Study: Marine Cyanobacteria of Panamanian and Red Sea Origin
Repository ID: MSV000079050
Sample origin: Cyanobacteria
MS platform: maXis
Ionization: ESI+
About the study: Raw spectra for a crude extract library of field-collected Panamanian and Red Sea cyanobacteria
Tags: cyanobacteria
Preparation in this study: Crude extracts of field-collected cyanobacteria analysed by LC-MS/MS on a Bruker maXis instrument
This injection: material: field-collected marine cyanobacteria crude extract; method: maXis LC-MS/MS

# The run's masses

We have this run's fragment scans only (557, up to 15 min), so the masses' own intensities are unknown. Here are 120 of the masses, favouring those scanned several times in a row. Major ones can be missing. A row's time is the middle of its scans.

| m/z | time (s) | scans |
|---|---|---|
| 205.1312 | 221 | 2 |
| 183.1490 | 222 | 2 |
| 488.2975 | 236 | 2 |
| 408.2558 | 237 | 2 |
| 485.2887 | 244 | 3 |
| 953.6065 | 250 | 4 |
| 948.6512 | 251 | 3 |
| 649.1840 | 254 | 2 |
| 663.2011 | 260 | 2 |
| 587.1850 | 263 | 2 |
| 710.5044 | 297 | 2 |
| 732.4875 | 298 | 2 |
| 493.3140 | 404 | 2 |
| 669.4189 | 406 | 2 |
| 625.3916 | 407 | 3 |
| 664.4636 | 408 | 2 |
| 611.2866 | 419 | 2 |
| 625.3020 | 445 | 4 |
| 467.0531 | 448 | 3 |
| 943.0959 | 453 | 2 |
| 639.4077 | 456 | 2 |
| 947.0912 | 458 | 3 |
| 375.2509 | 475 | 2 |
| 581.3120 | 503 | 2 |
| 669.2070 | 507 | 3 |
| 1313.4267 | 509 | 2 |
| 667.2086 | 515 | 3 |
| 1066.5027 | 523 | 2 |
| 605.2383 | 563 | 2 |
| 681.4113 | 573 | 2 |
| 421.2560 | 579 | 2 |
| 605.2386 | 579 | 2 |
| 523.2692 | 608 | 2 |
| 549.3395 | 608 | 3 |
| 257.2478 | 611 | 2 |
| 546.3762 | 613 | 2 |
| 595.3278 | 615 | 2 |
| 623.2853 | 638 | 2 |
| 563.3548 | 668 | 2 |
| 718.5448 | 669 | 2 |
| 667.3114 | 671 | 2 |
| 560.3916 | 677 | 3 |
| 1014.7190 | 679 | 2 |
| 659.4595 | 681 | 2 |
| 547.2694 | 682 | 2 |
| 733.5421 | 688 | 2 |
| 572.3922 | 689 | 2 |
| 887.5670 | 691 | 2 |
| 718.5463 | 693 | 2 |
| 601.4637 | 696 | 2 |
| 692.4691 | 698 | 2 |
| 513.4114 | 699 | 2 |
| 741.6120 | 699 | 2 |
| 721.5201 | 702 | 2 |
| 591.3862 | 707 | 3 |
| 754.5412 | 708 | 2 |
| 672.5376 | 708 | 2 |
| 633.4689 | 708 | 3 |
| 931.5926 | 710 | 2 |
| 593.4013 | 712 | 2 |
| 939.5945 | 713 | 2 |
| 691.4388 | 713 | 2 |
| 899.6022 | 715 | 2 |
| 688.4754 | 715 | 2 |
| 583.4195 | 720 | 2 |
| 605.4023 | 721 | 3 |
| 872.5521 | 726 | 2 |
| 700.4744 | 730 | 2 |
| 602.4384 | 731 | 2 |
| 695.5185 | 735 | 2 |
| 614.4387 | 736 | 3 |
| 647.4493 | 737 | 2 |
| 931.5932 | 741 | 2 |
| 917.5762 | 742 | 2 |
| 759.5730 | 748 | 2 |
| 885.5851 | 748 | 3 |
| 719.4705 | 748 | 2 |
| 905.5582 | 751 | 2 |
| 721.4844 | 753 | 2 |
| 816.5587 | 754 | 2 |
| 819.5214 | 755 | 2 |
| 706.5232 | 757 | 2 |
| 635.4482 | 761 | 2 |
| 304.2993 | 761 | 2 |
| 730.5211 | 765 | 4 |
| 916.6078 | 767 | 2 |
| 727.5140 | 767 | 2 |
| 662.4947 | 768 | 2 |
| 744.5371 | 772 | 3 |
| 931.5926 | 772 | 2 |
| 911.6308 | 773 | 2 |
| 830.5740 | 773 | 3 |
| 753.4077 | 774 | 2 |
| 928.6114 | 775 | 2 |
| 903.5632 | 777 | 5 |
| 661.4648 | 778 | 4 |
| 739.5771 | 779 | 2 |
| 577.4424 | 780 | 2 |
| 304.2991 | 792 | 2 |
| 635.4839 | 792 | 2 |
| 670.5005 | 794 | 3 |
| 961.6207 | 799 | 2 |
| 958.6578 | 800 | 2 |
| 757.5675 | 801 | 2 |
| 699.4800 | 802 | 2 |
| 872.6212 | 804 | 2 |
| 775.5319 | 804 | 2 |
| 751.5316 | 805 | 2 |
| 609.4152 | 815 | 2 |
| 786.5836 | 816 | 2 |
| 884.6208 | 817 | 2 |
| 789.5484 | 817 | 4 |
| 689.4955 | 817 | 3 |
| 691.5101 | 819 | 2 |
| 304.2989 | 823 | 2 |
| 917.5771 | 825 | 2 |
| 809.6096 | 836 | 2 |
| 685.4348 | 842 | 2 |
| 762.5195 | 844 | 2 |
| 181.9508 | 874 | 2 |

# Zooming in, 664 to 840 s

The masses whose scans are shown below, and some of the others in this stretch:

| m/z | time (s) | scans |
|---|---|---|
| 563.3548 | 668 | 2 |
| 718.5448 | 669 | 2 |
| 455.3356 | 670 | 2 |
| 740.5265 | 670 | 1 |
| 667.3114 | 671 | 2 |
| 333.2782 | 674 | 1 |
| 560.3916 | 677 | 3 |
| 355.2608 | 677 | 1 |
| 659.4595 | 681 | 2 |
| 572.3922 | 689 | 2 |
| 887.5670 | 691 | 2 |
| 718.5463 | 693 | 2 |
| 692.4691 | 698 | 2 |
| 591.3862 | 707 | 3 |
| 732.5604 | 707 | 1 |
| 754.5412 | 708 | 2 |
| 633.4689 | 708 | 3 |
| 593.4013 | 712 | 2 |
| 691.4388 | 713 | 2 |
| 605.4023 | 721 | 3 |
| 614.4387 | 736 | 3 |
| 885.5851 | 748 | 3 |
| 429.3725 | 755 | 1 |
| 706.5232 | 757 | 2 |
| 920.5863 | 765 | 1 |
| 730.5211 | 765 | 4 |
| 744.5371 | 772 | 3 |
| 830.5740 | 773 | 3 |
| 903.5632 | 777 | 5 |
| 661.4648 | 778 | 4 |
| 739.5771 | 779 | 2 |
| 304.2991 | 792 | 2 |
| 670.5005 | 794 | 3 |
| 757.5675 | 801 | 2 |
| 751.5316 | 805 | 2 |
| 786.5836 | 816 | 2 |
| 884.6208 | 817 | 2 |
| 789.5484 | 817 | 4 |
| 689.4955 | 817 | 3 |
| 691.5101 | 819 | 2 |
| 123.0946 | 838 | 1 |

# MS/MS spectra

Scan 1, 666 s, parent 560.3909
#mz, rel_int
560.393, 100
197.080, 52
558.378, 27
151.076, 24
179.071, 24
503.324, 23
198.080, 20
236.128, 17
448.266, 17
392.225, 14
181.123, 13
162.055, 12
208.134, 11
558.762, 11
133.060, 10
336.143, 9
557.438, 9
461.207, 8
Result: Best ion formula, uncertain: C31H55NNaO6+.
Assigned peaks: 151.076 C9H11O2+ | 162.055 C9H8NO2+ | 179.071 C10H11O3+ | 181.123 C11H17O2+ | 208.134 C12H18NO2+ | 336.143 C15H23NNaO6+ | 448.266 C23H39NNaO6+ | 560.393 C31H55NNaO6+ (precursor)

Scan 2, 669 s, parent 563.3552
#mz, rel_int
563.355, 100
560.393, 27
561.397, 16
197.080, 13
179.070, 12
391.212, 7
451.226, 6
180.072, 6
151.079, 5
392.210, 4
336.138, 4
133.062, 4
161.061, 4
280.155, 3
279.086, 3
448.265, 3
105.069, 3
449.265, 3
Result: Best ion formula, uncertain: C30H52NaO8+.

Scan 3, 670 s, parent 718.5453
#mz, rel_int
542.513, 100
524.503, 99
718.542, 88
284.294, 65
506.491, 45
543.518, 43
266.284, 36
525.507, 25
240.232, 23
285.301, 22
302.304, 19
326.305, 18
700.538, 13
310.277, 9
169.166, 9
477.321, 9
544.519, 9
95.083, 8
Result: Likely CCCCCCCCCCCCCCCC(O)C(COC1OC(C(=O)O)C(O)C(O)C1O)NC(=O)C(O)CCCCCCCCCCCCC or a close isomer (C39H75NO10, [M+H]+). Class: Sphingolipids.
Assigned peaks: 240.232 C15H30NO+ | 266.284 C18H36N+ | 284.294 C18H38NO+ | 302.304 C18H40NO2+ | 310.277 C19H36NO2+ | 326.305 C20H40NO2+ | 506.491 C33H64NO2+ | 524.503 C33H66NO3+ | 542.513 C33H68NO4+ | 700.538 C39H74NO9+ | 718.542 C39H76NO10+ (precursor)

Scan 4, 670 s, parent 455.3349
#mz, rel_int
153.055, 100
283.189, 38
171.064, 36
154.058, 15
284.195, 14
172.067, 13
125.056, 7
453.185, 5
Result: Best ion formula, uncertain: C26H47O6+. This ion alone may not settle the call.
Assigned peaks: 153.055 C8H9O3+ | 171.064 C8H11O4+ | 283.189 C16H27O4+

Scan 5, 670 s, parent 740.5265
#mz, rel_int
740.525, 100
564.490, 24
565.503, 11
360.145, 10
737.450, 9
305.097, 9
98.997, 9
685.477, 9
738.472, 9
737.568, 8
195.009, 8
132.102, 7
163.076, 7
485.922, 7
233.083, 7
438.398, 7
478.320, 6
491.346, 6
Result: Comes out with scan 3, and the two masses fit one molecule, C39H75NO10, as [M+H]+ there and [M+Na]+ here. Tentatively CCCCCCCCCCCCCCCC(O)C(COC1OC(C(=O)O)C(O)C(O)C1O)NC(=O)C(O)CCCCCCCCCCCCC or a related isomer (C39H75NO10, [M+Na]+). Class: Sphingolipids. This ion alone may not settle the call.
Assigned peaks: 132.102 C6H14NO2+ | 163.076 C10H11O2+ | 233.083 C13H13O4+ | 438.398 C27H52NO3+ | 740.525 C39H75NNaO10+ (precursor)

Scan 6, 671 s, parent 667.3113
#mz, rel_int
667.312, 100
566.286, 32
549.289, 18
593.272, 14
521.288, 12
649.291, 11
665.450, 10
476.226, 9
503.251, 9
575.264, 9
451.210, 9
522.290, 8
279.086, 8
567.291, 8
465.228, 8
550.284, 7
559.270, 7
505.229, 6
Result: Ion C38H43N4O7+, likely [M+H]+ of C38H42N4O7; structure open. A better scan would help confirm this.
Assigned peaks: 476.226 C32H30NO3+ | 550.284 C32H40NO7+ | 575.264 C35H35N4O4+ | 593.272 C35H37N4O5+ | 667.312 C38H43N4O7+ (precursor)
Candidates for C38H42N4O7 [M+H]+, with the chance of each: C=Cc1c(C)c2cc3nc(c4c5nc(cc6[nH]c(cc1[nH]2)c(C)c6CC)C(C)=C5C(=O)OC4(O)C(=O)OCC)C(CCC(=O)OCC)C3C, p=0.32 | COC(=O)CCC1=C(C)C2=NC1=CC1=NC(=Cc3[nH]c(c(=C(C)O)c3C)=CC3=NC(=C2)C(CCC(=O)OC)=C3C)C(C)=C1CCC(=O)OC, p=0.04 | CCOC(=O)CC(O)=c1c(C)c2[nH]c1=CC1=NC(=CC3=NC(=CC4=NC(=C2)C(C)=C4CCC(=O)OC)C(CCC(=O)OC)=C3C)C(C)=C1C, p=0.03 | none of these, p=0.61

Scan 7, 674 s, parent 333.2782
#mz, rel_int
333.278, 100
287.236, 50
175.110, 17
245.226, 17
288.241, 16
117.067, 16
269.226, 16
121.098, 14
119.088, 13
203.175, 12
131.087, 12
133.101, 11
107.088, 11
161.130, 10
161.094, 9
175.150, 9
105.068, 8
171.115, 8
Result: Best ion formula, uncertain: C22H37O2+.
Assigned peaks: 131.087 C10H11+ | 133.101 C10H13+ | 175.110 C12H15O+ | 175.150 C13H19+ | 245.226 C18H29+ | 269.226 C20H29+ | 287.236 C20H31O+ | 333.278 C22H37O2+ (precursor)

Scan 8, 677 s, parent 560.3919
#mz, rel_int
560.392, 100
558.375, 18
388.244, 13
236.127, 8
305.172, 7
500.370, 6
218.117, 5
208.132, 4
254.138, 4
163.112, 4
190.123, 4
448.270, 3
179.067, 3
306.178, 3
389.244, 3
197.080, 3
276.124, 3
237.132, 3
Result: Ion C31H55NNaO6+, likely [M+Na]+ of C31H55NO6; structure open. A better scan would help confirm this.
Assigned peaks: 163.112 C11H15O+ | 179.067 C8H12NaO3+ | 190.123 C12H16NO+ | 388.244 C21H35NNaO4+ | 448.270 C23H39NNaO6+ | 500.370 C29H51NNaO4+ | 560.392 C31H55NNaO6+ (precursor)

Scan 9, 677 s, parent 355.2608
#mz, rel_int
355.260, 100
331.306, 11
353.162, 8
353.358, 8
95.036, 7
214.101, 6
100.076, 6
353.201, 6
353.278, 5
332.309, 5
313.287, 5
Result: Best ion formula, uncertain: C22H36NaO2+. This ion alone may not settle the call.

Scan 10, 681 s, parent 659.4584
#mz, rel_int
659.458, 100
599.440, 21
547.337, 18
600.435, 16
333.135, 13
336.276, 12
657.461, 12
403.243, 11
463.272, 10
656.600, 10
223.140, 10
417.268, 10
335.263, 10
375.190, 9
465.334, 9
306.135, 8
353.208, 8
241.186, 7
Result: Ion C36H64N2NaO7+, likely [M+Na]+ of C36H64N2O7; structure open. A better scan would help confirm this.
Assigned peaks: 223.140 C10H20N2NaO2+ | 241.186 C11H26N2NaO2+ | 336.276 C17H38NO5+ | 375.190 C18H28N2NaO5+ | 547.337 C28H48N2NaO7+ | 599.440 C34H60N2NaO5+ | 659.458 C36H64N2NaO7+ (precursor)

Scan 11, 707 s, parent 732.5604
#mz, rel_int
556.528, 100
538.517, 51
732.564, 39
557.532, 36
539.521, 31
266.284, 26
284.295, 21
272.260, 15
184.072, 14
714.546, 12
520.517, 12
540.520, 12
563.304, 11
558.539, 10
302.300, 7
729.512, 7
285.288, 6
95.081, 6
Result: Ion C40H78NO10+, likely [M+H]+ of C40H77NO10; structure open. Class: Sphingolipids.
Assigned peaks: 266.284 C18H36N+ | 272.260 C16H34NO2+ | 284.295 C18H38NO+ | 538.517 C34H68NO3+ | 539.521 C38H67O+ | 556.528 C34H70NO4+ | 714.546 C40H76NO9+ | 732.564 C40H78NO10+ (precursor)
Candidates for C40H77NO10 [M+H]+, with the chance of each: CCCCCCCCCCCCCCCC(O)C(COC1OC(C(=O)O)C(O)C(O)C1O)NC(=O)C(O)CCCCCCCCCCCCCC (in silico), p=0.22 | none of these, p=0.78

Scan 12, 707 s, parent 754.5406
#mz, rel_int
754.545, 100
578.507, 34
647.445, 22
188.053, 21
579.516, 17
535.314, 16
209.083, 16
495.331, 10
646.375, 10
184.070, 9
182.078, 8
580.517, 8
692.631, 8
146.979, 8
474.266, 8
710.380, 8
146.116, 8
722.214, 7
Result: Comes out with scan 11, and the two masses fit one molecule, C40H77NO10, as [M+H]+ there and [M+Na]+ here. That would make the ion C40H77NNaO10+.
Assigned peaks: 146.116 C7H16NO2+ | 182.078 C7H13NNaO3+ | 188.053 C5H11NNaO5+ | 209.083 C11H13O4+ | 495.331 C26H48NaO7+ | 578.507 C34H69NNaO4+ | 754.545 C40H77NNaO10+ (precursor)

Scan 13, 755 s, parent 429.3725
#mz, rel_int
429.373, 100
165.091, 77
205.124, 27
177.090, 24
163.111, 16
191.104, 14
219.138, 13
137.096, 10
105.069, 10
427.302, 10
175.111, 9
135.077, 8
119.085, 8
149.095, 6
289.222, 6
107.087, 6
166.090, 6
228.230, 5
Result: Composition C29H49O2+; not identified further. Class: Prenol lipids.
Assigned peaks: 105.069 C8H9+ | 107.087 C8H11+ | 119.085 C9H11+ | 137.096 C9H13O+ | 149.095 C10H13O+ | 163.111 C11H15O+ | 165.091 C10H13O2+ | 175.111 C12H15O+ | 177.090 C11H13O2+ | 205.124 C13H17O2+ | 219.138 C14H19O2+ | 429.373 C29H49O2+ (precursor)
Candidates for C29H48O2 [M+H]+, with the chance of each: Cc1c(C)c2c(c(C)c1O)CCC(C)(C=CCC(C)CCCC(C)CCCC(C)C)O2, p=0.26 | none of these, p=0.74

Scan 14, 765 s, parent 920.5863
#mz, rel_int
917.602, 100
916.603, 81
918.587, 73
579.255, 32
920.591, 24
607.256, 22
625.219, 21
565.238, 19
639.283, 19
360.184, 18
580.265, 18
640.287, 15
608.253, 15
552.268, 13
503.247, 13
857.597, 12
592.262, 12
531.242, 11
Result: Best ion formula, uncertain: C55H78N5O7+. This ion alone may not settle the call.

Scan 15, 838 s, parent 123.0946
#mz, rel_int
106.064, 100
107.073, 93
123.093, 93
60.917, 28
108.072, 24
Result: Ion C7H11N2+, likely [M+H]+ of C7H10N2; structure open.
Assigned peaks: 106.064 C7H8N+ | 123.093 C7H11N2+ (precursor)
Candidates for C7H10N2 [M+H]+, with the chance of each: 2,6-diaminotoluene, Cc1c(N)cccc1N, p=0.21 | 3,4-Diaminotoluene, Cc1ccc(N)c(N)c1, p=0.11 | 2,4-Diaminotoluene, Cc1ccc(N)cc1N, p=0.04 | 2,5-Diaminotoluene, Cc1cc(N)ccc1N, p=0.04 | 5-methyl-2-methylidene-1H-pyridin-4-amine, C=C1C=C(N)C(C)=CN1, p=0.04 | none of these, p=0.56

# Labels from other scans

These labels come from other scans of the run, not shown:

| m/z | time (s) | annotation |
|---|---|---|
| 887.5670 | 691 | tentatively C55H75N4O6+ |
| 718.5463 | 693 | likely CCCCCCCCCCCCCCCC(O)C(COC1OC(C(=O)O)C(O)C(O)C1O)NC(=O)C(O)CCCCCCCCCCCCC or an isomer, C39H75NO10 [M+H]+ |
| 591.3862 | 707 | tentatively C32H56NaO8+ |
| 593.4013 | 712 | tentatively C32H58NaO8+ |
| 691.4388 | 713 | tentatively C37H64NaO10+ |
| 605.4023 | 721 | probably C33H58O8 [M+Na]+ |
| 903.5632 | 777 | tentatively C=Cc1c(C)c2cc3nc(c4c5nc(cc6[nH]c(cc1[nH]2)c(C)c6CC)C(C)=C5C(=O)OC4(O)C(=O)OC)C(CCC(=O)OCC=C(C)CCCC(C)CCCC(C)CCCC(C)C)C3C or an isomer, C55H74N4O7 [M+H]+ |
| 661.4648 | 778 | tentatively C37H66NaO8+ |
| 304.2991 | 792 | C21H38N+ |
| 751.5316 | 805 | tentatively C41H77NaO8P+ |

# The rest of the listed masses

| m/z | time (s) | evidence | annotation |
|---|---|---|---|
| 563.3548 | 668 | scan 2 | tentatively C30H52NaO8+ |
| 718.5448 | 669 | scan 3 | likely CCCCCCCCCCCCCCCC(O)C(COC1OC(C(=O)O)C(O)C(O)C1O)NC(=O)C(O)CCCCCCCCCCCCC or an isomer, C39H75NO10 [M+H]+ |
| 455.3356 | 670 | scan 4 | tentatively C26H47O6+ |
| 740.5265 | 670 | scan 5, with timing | probably [M+Na]+ of the molecule that gives 718.5448 (C39H75NO10) |
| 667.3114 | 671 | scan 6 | probably C38H42N4O7 [M+H]+ |
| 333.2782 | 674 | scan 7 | tentatively C22H37O2+ |
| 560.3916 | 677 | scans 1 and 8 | probably C31H55NO6 [M+Na]+ |
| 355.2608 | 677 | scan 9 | tentatively C22H36NaO2+ |
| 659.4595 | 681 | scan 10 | probably C36H64N2O7 [M+Na]+ |
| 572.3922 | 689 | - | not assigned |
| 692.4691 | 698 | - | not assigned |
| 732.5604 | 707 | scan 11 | probably C40H77NO10 [M+H]+ |
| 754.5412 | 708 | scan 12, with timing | probably [M+Na]+ of the molecule that gives 732.5604 (C40H77NO10) |
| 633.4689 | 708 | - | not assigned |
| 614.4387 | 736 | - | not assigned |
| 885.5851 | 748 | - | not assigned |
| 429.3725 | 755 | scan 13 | C29H49O2+ |
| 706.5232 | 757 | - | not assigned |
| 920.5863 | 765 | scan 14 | tentatively C55H78N5O7+ |
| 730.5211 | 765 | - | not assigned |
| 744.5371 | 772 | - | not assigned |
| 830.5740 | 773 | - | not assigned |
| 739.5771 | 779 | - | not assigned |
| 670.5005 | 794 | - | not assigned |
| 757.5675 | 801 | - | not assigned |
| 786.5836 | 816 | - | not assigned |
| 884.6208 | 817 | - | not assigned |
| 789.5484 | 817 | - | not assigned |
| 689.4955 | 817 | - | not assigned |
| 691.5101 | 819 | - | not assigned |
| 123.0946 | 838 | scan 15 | probably C7H10N2 [M+H]+ |

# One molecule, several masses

- At 669 s, 2 masses probably come from one molecule, likely CCCCCCCCCCCCCCCC(O)C(COC1OC(C(=O)O)C(O)C(O)C1O)NC(=O)C(O)CCCCCCCCCCCCC or an isomer (C39H75NO10): 718.5448 [M+H]+ and 740.5265 [M+Na]+.
- At 707 s, 2 masses probably come from one molecule, C40H77NO10: 732.5604 [M+H]+ and 754.5412 [M+Na]+.